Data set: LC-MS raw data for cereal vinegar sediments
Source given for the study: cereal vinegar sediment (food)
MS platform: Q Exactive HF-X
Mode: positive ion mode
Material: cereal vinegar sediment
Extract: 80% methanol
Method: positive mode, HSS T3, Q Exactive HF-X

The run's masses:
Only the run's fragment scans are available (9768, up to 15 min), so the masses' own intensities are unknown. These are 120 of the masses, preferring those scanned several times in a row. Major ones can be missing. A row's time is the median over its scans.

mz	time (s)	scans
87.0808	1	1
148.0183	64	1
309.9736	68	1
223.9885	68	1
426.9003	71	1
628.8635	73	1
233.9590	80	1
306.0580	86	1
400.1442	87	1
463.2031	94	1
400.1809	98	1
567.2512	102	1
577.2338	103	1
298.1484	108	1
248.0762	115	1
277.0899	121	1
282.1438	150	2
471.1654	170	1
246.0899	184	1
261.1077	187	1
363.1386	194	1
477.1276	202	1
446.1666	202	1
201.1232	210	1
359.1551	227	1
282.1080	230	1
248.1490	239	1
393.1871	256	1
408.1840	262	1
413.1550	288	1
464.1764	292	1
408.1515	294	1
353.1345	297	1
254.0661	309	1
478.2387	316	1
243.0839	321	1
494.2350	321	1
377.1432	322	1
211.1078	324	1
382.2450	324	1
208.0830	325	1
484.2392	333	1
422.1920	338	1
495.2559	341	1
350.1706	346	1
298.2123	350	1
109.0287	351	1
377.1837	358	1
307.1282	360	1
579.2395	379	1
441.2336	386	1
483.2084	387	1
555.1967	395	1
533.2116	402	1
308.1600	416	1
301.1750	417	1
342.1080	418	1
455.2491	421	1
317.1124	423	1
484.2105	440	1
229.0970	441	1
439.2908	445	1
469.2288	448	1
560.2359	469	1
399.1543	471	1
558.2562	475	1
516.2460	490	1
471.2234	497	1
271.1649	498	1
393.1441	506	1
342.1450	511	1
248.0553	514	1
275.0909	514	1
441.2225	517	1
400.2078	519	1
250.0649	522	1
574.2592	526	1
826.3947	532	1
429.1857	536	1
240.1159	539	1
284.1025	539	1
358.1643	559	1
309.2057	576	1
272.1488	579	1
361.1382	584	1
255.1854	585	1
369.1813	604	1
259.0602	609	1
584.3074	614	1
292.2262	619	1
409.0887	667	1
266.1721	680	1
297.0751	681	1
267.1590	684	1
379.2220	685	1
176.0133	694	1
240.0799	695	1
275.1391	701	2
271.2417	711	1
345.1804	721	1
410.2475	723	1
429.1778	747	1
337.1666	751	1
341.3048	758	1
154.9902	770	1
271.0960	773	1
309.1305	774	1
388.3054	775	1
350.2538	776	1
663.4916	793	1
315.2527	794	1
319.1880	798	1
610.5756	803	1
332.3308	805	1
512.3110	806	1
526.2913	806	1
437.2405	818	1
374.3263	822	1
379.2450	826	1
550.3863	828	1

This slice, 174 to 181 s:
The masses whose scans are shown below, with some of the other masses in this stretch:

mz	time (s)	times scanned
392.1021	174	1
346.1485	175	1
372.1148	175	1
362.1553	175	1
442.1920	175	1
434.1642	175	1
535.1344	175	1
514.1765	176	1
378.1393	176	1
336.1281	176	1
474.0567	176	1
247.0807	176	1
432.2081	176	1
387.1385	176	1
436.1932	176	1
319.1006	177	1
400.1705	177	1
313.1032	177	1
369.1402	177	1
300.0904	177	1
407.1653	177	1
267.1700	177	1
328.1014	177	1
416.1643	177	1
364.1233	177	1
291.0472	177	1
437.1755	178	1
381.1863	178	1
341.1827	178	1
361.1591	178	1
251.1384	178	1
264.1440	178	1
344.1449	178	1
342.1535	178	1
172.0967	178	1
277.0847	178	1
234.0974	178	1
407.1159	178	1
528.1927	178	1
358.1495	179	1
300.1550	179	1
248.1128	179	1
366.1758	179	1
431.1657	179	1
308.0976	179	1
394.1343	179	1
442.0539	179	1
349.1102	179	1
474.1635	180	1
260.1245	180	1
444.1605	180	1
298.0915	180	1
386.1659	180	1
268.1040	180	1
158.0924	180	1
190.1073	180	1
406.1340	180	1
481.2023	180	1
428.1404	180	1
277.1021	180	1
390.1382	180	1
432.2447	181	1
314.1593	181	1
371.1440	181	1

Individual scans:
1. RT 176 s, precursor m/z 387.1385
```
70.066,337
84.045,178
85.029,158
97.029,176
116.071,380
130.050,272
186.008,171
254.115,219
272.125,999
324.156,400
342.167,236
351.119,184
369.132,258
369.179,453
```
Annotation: Neutral losses: 2 H2O to 351.119. Fragments with one fitting formula: 130.050 C5H8NO3+, 116.071 C5H10NO2+, 97.029 C5H5O2+, 85.029 C4H5O2+, 84.045 C4H6NO+. Often a marker: 84.045 (glutamate or glutamine fragment); isomers are possible. Formula: undetermined. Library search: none.

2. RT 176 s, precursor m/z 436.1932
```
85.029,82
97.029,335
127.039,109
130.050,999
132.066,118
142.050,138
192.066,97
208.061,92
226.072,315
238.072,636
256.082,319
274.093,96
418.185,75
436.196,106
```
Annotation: Ion formula probably C17H30N3O10+. Confidence 0.56.
Fragment ions:
- 85.029 C4H5O2+
- 97.029 C5H5O2+
- 127.039 C6H7O3+
- 130.050 C5H8NO3+
- 132.066 C5H10NO3+
- 142.050 C6H8NO3+
- 192.066 C10H10NO3+
- 208.061 C10H10NO4+
- 226.072 C10H12NO5+
- 238.072 C11H12NO5+
- 256.082 C11H14NO6+
- 274.093 C11H16NO7+
- 436.196 C17H30N3O10+ precursor

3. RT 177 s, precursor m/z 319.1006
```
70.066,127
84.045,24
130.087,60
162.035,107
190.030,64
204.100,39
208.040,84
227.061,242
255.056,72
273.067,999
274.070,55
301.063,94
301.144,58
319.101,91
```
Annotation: Fragments with one fitting formula: 130.087 C6H12NO2+, 70.066 C4H8N+. Formula: undetermined. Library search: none.

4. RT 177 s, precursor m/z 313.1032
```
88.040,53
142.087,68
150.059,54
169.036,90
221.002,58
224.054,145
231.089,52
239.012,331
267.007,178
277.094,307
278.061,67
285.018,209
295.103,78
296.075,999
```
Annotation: Fragments with one fitting formula: 142.087 C7H12NO2+, 88.040 C3H6NO2+. Formula: undetermined. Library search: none.

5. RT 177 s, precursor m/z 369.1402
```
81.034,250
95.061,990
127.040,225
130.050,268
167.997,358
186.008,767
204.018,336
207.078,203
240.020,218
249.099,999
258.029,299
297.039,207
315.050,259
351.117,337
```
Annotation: Ion formula probably C15H21N4O7+. Another ion of the same compound would help confirm this. Confidence 0.80.
Fragment ions:
- 81.034 C5H5O+
- 95.061 C5H7N2+
- 127.040 C6H7O3+
- 130.050 C5H8NO3+
- 207.078 C10H11N2O3+

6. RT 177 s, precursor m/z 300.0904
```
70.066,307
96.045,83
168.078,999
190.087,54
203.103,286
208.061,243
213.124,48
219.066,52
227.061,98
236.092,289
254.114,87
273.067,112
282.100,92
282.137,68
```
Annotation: Fragments with one fitting formula: 96.045 C5H6NO+, 70.066 C4H8N+. Often a marker: 70.066 (proline immonium); isomers are possible. Formula: undetermined. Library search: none.

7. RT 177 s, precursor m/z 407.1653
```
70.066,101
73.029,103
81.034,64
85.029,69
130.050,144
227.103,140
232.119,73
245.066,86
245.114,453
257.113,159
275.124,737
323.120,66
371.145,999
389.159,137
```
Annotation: Likely formula C16H26N2O10 ([M+H]+, ion C16H27N2O10+). Confidence 0.74.
Fragment ions:
- 70.066 C4H8N+
- 73.029 C3H5O2+
- 81.034 C5H5O+
- 85.029 C4H5O2+
- 130.050 C5H8NO3+
- 227.103 C10H15N2O4+
- 232.119 C10H18NO5+
- 245.066 C10H13O7+
- 245.114 C10H17N2O5+
- 275.124 C11H19N2O6+
- 371.145 C16H23N2O8+ loss of 2 H2O

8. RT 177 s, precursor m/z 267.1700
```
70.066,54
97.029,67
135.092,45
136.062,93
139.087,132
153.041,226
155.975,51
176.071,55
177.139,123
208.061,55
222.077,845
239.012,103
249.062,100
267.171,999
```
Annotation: Fragments with one fitting formula: 139.087 C7H11N2O+, 135.092 C8H11N2+, 97.029 C5H5O2+, 70.066 C4H8N+. Formula: undetermined. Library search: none.

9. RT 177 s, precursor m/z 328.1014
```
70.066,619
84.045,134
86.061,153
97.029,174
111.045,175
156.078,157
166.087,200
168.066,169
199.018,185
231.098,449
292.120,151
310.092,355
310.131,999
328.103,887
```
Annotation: Neutral losses: H2O to 310.092. Fragments with one fitting formula: 168.066 C8H10NO3+, 156.078 C6H10N3O2+, 111.045 C6H7O2+, 97.029 C5H5O2+, 86.061 C4H8NO+, 84.045 C4H6NO+, 70.066 C4H8N+. Often a marker: 70.066 (proline immonium); isomers are possible. Formula: undetermined. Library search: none.

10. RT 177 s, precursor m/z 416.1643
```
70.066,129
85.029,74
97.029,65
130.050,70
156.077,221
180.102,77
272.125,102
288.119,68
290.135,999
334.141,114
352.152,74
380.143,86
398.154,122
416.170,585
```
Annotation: Ion formula probably C17H26N3O9+. Confidence 0.72.
Fragment ions:
- 70.066 C4H8N+
- 85.029 C4H5O2+
- 97.029 C5H5O2+
- 130.050 C5H8NO3+
- 156.077 C6H10N3O2+
- 180.102 C10H14NO2+
- 272.125 C11H18N3O5+
- 288.119 C11H18N3O6+
- 290.135 C11H20N3O6+
- 334.141 C16H20N3O5+
- 352.152 C16H22N3O6+ loss of CH2O2 + H2O
- 416.170 C17H26N3O9+ precursor

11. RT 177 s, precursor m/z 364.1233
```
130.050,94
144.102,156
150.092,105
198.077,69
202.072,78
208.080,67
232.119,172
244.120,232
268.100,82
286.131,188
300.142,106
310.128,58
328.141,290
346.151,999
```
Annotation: Ion formula probably C14H22NO10+. A better scan would help confirm this.

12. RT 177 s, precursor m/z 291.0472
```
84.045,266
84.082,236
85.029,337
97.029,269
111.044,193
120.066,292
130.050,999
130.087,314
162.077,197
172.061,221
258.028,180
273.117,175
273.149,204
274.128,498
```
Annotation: Fragments with one fitting formula: 130.050 C5H8NO3+, 111.044 C6H7O2+, 97.029 C5H5O2+, 85.029 C4H5O2+, 84.082 C5H10N+, 84.045 C4H6NO+. Often a marker: 84.082 (lysine or pipecolate immonium), 84.045 (glutamate or glutamine fragment); isomers are possible. Formula: undetermined. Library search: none.

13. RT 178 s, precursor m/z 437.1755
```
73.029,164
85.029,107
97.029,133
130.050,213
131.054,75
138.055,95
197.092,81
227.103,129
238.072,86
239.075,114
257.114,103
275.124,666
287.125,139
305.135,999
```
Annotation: Likely formula C17H28N2O11 ([M+H]+, ion C17H29N2O11+). Confidence 0.72.
Fragment ions:
- 73.029 C3H5O2+
- 85.029 C4H5O2+
- 97.029 C5H5O2+
- 130.050 C5H8NO3+
- 138.055 C7H8NO2+
- 197.092 C9H13N2O3+
- 227.103 C10H15N2O4+
- 238.072 C11H12NO5+
- 257.114 C11H17N2O5+
- 275.124 C11H19N2O6+
- 287.125 C12H19N2O6+
- 305.135 C12H21N2O7+

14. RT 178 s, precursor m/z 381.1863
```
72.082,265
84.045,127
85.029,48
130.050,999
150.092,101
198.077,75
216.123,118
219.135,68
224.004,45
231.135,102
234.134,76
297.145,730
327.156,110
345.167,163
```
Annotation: Likely formula C15H28N2O9 ([M+H]+, ion C15H29N2O9+). Confidence 0.98. Class: Carboxylic acids and derivatives.
Fragment ions:
- 72.082 C4H10N+
- 84.045 C4H6NO+
- 85.029 C4H5O2+
- 130.050 C5H8NO3+
- 150.092 C9H12NO+
- 198.077 C9H12NO4+
- 216.123 C10H18NO4+
- 219.135 C9H19N2O4+
- 224.004 C5H6NO9+
- 231.135 C10H19N2O4+
- 234.134 C10H20NO5+
- 297.145 C14H21N2O5+
- 327.156 C15H23N2O6+ loss of 3 H2O
- 345.167 C15H25N2O7+ loss of 2 H2O

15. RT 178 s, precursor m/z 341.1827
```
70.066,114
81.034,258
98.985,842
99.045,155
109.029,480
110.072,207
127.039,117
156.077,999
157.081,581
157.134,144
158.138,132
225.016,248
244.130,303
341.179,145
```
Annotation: Fragments with one fitting formula: 157.134 C8H17N2O+, 156.077 C6H10N3O2+, 127.039 C6H7O3+, 110.072 C5H8N3+, 109.029 C6H5O2+, 99.045 C5H7O2+, 81.034 C5H5O+, 70.066 C4H8N+. Often a marker: 110.072 (histidine immonium); isomers are possible. Formula: undetermined. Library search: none.

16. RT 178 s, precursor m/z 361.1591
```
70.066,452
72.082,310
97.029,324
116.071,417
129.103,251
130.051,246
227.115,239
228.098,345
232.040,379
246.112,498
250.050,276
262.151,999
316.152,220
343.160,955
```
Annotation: Fragments with one fitting formula: 130.051 C5H8NO3+, 129.103 C6H13N2O+, 116.071 C5H10NO2+, 97.029 C5H5O2+. Formula: undetermined. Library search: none.

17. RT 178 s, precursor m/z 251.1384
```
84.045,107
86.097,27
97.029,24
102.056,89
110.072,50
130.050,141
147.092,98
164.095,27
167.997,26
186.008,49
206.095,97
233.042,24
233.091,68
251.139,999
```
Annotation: Fragments with one fitting formula: 147.092 C9H11N2+, 130.050 C5H8NO3+, 102.056 C4H8NO2+, 97.029 C5H5O2+, 86.097 C5H12N+, 84.045 C4H6NO+. Often a marker: 86.097 (leucine or isoleucine immonium), 84.045 (glutamate or glutamine fragment); isomers are possible. Candidate ion formulas, none certain: C13H19N2O3+ 0.21. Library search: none.

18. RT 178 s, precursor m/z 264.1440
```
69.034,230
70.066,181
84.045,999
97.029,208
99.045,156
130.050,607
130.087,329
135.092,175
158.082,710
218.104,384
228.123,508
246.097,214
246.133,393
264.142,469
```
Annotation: Likely formula C11H21NO6 ([M+H]+, ion C11H22NO6+). Confidence 0.83.
Fragment ions:
- 69.034 C4H5O+
- 70.066 C4H8N+
- 84.045 C4H6NO+
- 97.029 C5H5O2+
- 99.045 C5H7O2+
- 130.050 C5H8NO3+
- 130.087 C6H12NO2+
- 158.082 C7H12NO3+
- 218.104 C9H16NO5+ loss of C2H6O
- 228.123 C11H18NO4+ loss of 2 H2O
- 264.142 C11H22NO6+ precursor

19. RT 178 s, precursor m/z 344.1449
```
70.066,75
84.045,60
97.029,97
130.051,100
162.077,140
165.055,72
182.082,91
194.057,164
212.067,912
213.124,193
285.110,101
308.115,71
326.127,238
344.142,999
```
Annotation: Candidate ion formulas, none certain: C14H22N3O7+ 0.90. If right, neutral C14H21N3O7, [M+H]+. If C14H22N3O7+: peaks explained: 285.110 C12H17N2O6+, 213.124 C10H17N2O3+, 212.067 C8H10N3O4+, 194.057 C8H8N3O3+, 182.082 C9H12NO3+, 165.055 C9H9O3+, 162.077 C6H12NO4+, 130.051 C5H8NO3+, 97.029 C5H5O2+, 84.045 C4H6NO+, 70.066 C4H8N+. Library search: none.

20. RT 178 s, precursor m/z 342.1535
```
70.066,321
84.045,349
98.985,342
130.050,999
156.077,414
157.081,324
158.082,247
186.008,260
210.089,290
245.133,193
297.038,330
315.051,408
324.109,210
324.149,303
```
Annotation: Ion formula probably C16H24NO7+.

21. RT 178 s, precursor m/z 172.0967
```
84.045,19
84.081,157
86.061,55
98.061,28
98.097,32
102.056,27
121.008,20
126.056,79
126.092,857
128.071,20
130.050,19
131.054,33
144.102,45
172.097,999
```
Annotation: Ion formula C8H14NO3+; adduct and structure open. Confidence 1.00.
Fragment ions:
- 84.081 C5H10N+ loss of C3H4O3
- 86.061 C4H8NO+ loss of C4H6O2
- 126.056 C6H8NO2+ loss of C2H6O
- 126.092 C7H12NO+ loss of CH2O2
- 144.102 C7H14NO2+ loss of CO
- 172.097 C8H14NO3+ precursor

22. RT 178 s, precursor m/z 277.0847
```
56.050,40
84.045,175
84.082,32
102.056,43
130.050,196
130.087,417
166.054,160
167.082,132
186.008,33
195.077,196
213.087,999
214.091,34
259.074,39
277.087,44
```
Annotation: Ion formula C10H17N2O5S+; adduct and structure open. Confidence 1.00. Class: Carboxylic acids and derivatives.
Fragment ions:
- 56.050 C3H6N+
- 84.045 C4H6NO+
- 102.056 C4H8NO2+
- 130.050 C5H8NO3+
- 130.087 C6H12NO2+
- 166.054 C5H12NO3S+
- 167.082 C8H11N2O2+
- 195.077 C9H11N2O3+
- 213.087 C9H13N2O4+ loss of CH4OS
- 277.087 C10H17N2O5S+ precursor

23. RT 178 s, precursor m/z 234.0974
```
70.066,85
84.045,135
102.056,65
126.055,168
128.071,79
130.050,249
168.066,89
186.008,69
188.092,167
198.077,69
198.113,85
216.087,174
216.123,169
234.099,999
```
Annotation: Ion formula C9H16NO6+; adduct and structure open. Confidence 0.98.
Ranked candidates for C9H17NO7 [M+H-H2O]+:
- CC(NC(C=O)C(O)C(O)C(O)CO)C(=O)O 10%
- not listed 90%
Fragment ions:
- 70.066 C4H8N+
- 84.045 C4H6NO+
- 102.056 C4H8NO2+
- 126.055 C6H8NO2+
- 128.071 C6H10NO2+
- 130.050 C5H8NO3+
- 168.066 C8H10NO3+
- 188.092 C8H14NO4+ loss of CH2O2
- 198.077 C9H12NO4+ loss of 2 H2O
- 216.087 C9H14NO5+ loss of H2O
- 234.099 C9H16NO6+ precursor

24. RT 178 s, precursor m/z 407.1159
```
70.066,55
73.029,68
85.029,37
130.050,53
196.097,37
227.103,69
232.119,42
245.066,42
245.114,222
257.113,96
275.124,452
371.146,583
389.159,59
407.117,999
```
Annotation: Ion formula probably C14H24NaO12+. Another ion of the same compound would help confirm this.

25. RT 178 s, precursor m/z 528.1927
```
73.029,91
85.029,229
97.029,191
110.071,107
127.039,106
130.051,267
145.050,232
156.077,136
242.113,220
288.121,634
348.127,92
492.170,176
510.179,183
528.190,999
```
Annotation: Fragments with one fitting formula: 156.077 C6H10N3O2+, 130.051 C5H8NO3+, 127.039 C6H7O3+, 110.071 C5H8N3+, 97.029 C5H5O2+, 85.029 C4H5O2+, 73.029 C3H5O2+. Often a marker: 110.071 (histidine immonium); isomers are possible. Formula: undetermined. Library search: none.

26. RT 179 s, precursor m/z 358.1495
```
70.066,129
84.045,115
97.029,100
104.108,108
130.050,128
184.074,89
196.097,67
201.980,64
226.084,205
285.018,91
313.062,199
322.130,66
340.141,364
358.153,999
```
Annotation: Neutral losses: H2O to 340.141, 2 H2O to 322.130, C6H10O5 to 196.097. Fragments with one fitting formula: 130.050 C5H8NO3+, 104.108 C5H14NO+, 97.029 C5H5O2+, 84.045 C4H6NO+. Often a marker: 104.108 (choline), 84.045 (glutamate or glutamine fragment); isomers are possible. Formula: undetermined. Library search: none.

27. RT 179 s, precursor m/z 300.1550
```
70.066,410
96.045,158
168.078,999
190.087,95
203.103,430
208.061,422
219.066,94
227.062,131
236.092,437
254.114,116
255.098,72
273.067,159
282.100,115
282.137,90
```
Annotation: Neutral losses: C2H6O to 254.114. Fragments with one fitting formula: 168.078 C7H10N3O2+, 96.045 C5H6NO+, 70.066 C4H8N+. Often a marker: 70.066 (proline immonium); isomers are possible. Candidate ion formulas, none certain: C13H22N3O5+ 0.48. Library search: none.

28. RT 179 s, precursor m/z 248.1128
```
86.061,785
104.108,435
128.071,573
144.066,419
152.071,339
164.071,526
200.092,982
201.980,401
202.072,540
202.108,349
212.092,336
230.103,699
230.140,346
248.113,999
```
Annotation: Ion formula C10H18NO6+; adduct and structure open. Confidence 0.99.
Fragment ions:
- 86.061 C4H8NO+
- 104.108 C5H14NO+
- 128.071 C6H10NO2+
- 144.066 C6H10NO3+
- 152.071 C8H10NO2+
- 164.071 C9H10NO2+
- 200.092 C9H14NO4+ loss of CH4O2
- 202.072 C8H12NO5+ loss of C2H6O
- 202.108 C9H16NO4+ loss of CH2O2
- 212.092 C10H14NO4+ loss of 2 H2O
- 230.103 C10H16NO5+ loss of H2O
- 248.113 C10H18NO6+ precursor

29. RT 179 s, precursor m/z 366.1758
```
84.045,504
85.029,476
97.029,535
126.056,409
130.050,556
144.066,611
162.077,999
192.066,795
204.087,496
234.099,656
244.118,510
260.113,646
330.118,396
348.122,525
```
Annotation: Fragments with one fitting formula: 162.077 C6H12NO4+, 144.066 C6H10NO3+, 130.050 C5H8NO3+, 126.056 C6H8NO2+, 97.029 C5H5O2+, 85.029 C4H5O2+, 84.045 C4H6NO+. Often a marker: 84.045 (glutamate or glutamine fragment); isomers are possible. Formula: undetermined. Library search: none.

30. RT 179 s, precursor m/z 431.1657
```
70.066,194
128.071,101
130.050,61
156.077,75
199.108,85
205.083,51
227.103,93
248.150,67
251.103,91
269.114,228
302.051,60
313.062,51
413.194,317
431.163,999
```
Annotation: Neutral losses: C6H10O5 to 269.114, C6H12O6 to 251.103. Fragments with one fitting formula: 156.077 C6H10N3O2+, 130.050 C5H8NO3+, 128.071 C6H10NO2+, 70.066 C4H8N+. Often a marker: 70.066 (proline immonium); isomers are possible. Formula: undetermined. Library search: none.

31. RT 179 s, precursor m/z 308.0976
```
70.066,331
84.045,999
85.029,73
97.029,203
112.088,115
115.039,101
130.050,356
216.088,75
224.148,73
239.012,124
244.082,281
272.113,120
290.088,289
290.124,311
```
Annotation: Ion formula probably C11H18NO9+. Confidence 0.83.
Fragment ions:
- 70.066 C4H8N+
- 84.045 C4H6NO+
- 85.029 C4H5O2+
- 97.029 C5H5O2+
- 115.039 C5H7O3+
- 130.050 C5H8NO3+
- 216.088 C9H14NO5+ loss of C2H4O4
- 244.082 C10H14NO6+ loss of CH2O2 + H2O
- 290.088 C11H16NO8+ loss of H2O

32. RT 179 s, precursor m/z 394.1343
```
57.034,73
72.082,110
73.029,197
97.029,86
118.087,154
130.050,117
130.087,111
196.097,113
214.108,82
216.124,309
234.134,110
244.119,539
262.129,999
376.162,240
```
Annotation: Formula only (level 4): ion C15H24NO11+; adduct uncertain.
Fragment ions:
- 57.034 C3H5O+
- 73.029 C3H5O2+
- 97.029 C5H5O2+
- 196.097 C10H14NO3+
- 214.108 C10H16NO4+
- 216.124 C10H18NO4+
- 234.134 C10H20NO5+
- 244.119 C11H18NO5+
- 262.129 C11H20NO6+

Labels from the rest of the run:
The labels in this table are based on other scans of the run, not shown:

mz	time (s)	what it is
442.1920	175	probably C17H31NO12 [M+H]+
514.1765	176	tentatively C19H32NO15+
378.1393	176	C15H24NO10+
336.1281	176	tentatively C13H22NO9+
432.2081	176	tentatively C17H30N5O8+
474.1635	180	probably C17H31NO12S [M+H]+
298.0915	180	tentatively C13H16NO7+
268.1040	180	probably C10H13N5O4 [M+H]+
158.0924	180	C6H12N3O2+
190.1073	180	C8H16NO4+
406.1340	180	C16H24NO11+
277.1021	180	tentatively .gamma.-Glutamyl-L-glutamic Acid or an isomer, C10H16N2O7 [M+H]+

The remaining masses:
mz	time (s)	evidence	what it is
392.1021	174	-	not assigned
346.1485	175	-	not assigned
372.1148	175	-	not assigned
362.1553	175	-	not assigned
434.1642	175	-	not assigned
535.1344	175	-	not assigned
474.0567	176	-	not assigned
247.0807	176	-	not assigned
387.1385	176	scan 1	not assigned
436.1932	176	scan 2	tentatively C17H30N3O10+
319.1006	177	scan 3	not assigned
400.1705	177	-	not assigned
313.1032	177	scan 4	not assigned
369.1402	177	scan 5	tentatively C15H21N4O7+
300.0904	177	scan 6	not assigned
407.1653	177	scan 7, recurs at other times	probably C16H26N2O10 [M+H]+ (perhaps background, or a peak's tail)
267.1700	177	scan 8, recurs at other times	not assigned (perhaps background, or a peak's tail)
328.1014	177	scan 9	not assigned
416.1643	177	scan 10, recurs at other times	tentatively C17H26N3O9+ (perhaps background, or a peak's tail)
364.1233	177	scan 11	tentatively C14H22NO10+
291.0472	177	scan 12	not assigned
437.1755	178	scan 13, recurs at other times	probably C17H28N2O11 [M+H]+ (perhaps background, or a peak's tail)
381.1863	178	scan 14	probably C15H28N2O9 [M+H]+
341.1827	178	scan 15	not assigned
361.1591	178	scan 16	not assigned
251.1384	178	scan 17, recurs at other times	not assigned (perhaps background, or a peak's tail)
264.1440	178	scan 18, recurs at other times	probably C11H21NO6 [M+H]+ (perhaps background, or a peak's tail)
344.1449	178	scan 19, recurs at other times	not assigned (perhaps background, or a peak's tail)
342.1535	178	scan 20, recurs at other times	tentatively C16H24NO7+ (perhaps background, or a peak's tail)
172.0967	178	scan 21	C8H14NO3+
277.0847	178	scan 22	C10H17N2O5S+
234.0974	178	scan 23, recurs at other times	C9H16NO6+ (perhaps background, or a peak's tail)
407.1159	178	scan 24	tentatively C14H24NaO12+
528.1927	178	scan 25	not assigned
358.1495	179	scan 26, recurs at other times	not assigned (perhaps background, or a peak's tail)
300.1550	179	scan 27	not assigned
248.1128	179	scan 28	C10H18NO6+
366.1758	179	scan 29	not assigned
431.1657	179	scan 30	not assigned
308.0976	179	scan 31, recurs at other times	tentatively C11H18NO9+ (perhaps background, or a peak's tail)
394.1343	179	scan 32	C15H24NO11+
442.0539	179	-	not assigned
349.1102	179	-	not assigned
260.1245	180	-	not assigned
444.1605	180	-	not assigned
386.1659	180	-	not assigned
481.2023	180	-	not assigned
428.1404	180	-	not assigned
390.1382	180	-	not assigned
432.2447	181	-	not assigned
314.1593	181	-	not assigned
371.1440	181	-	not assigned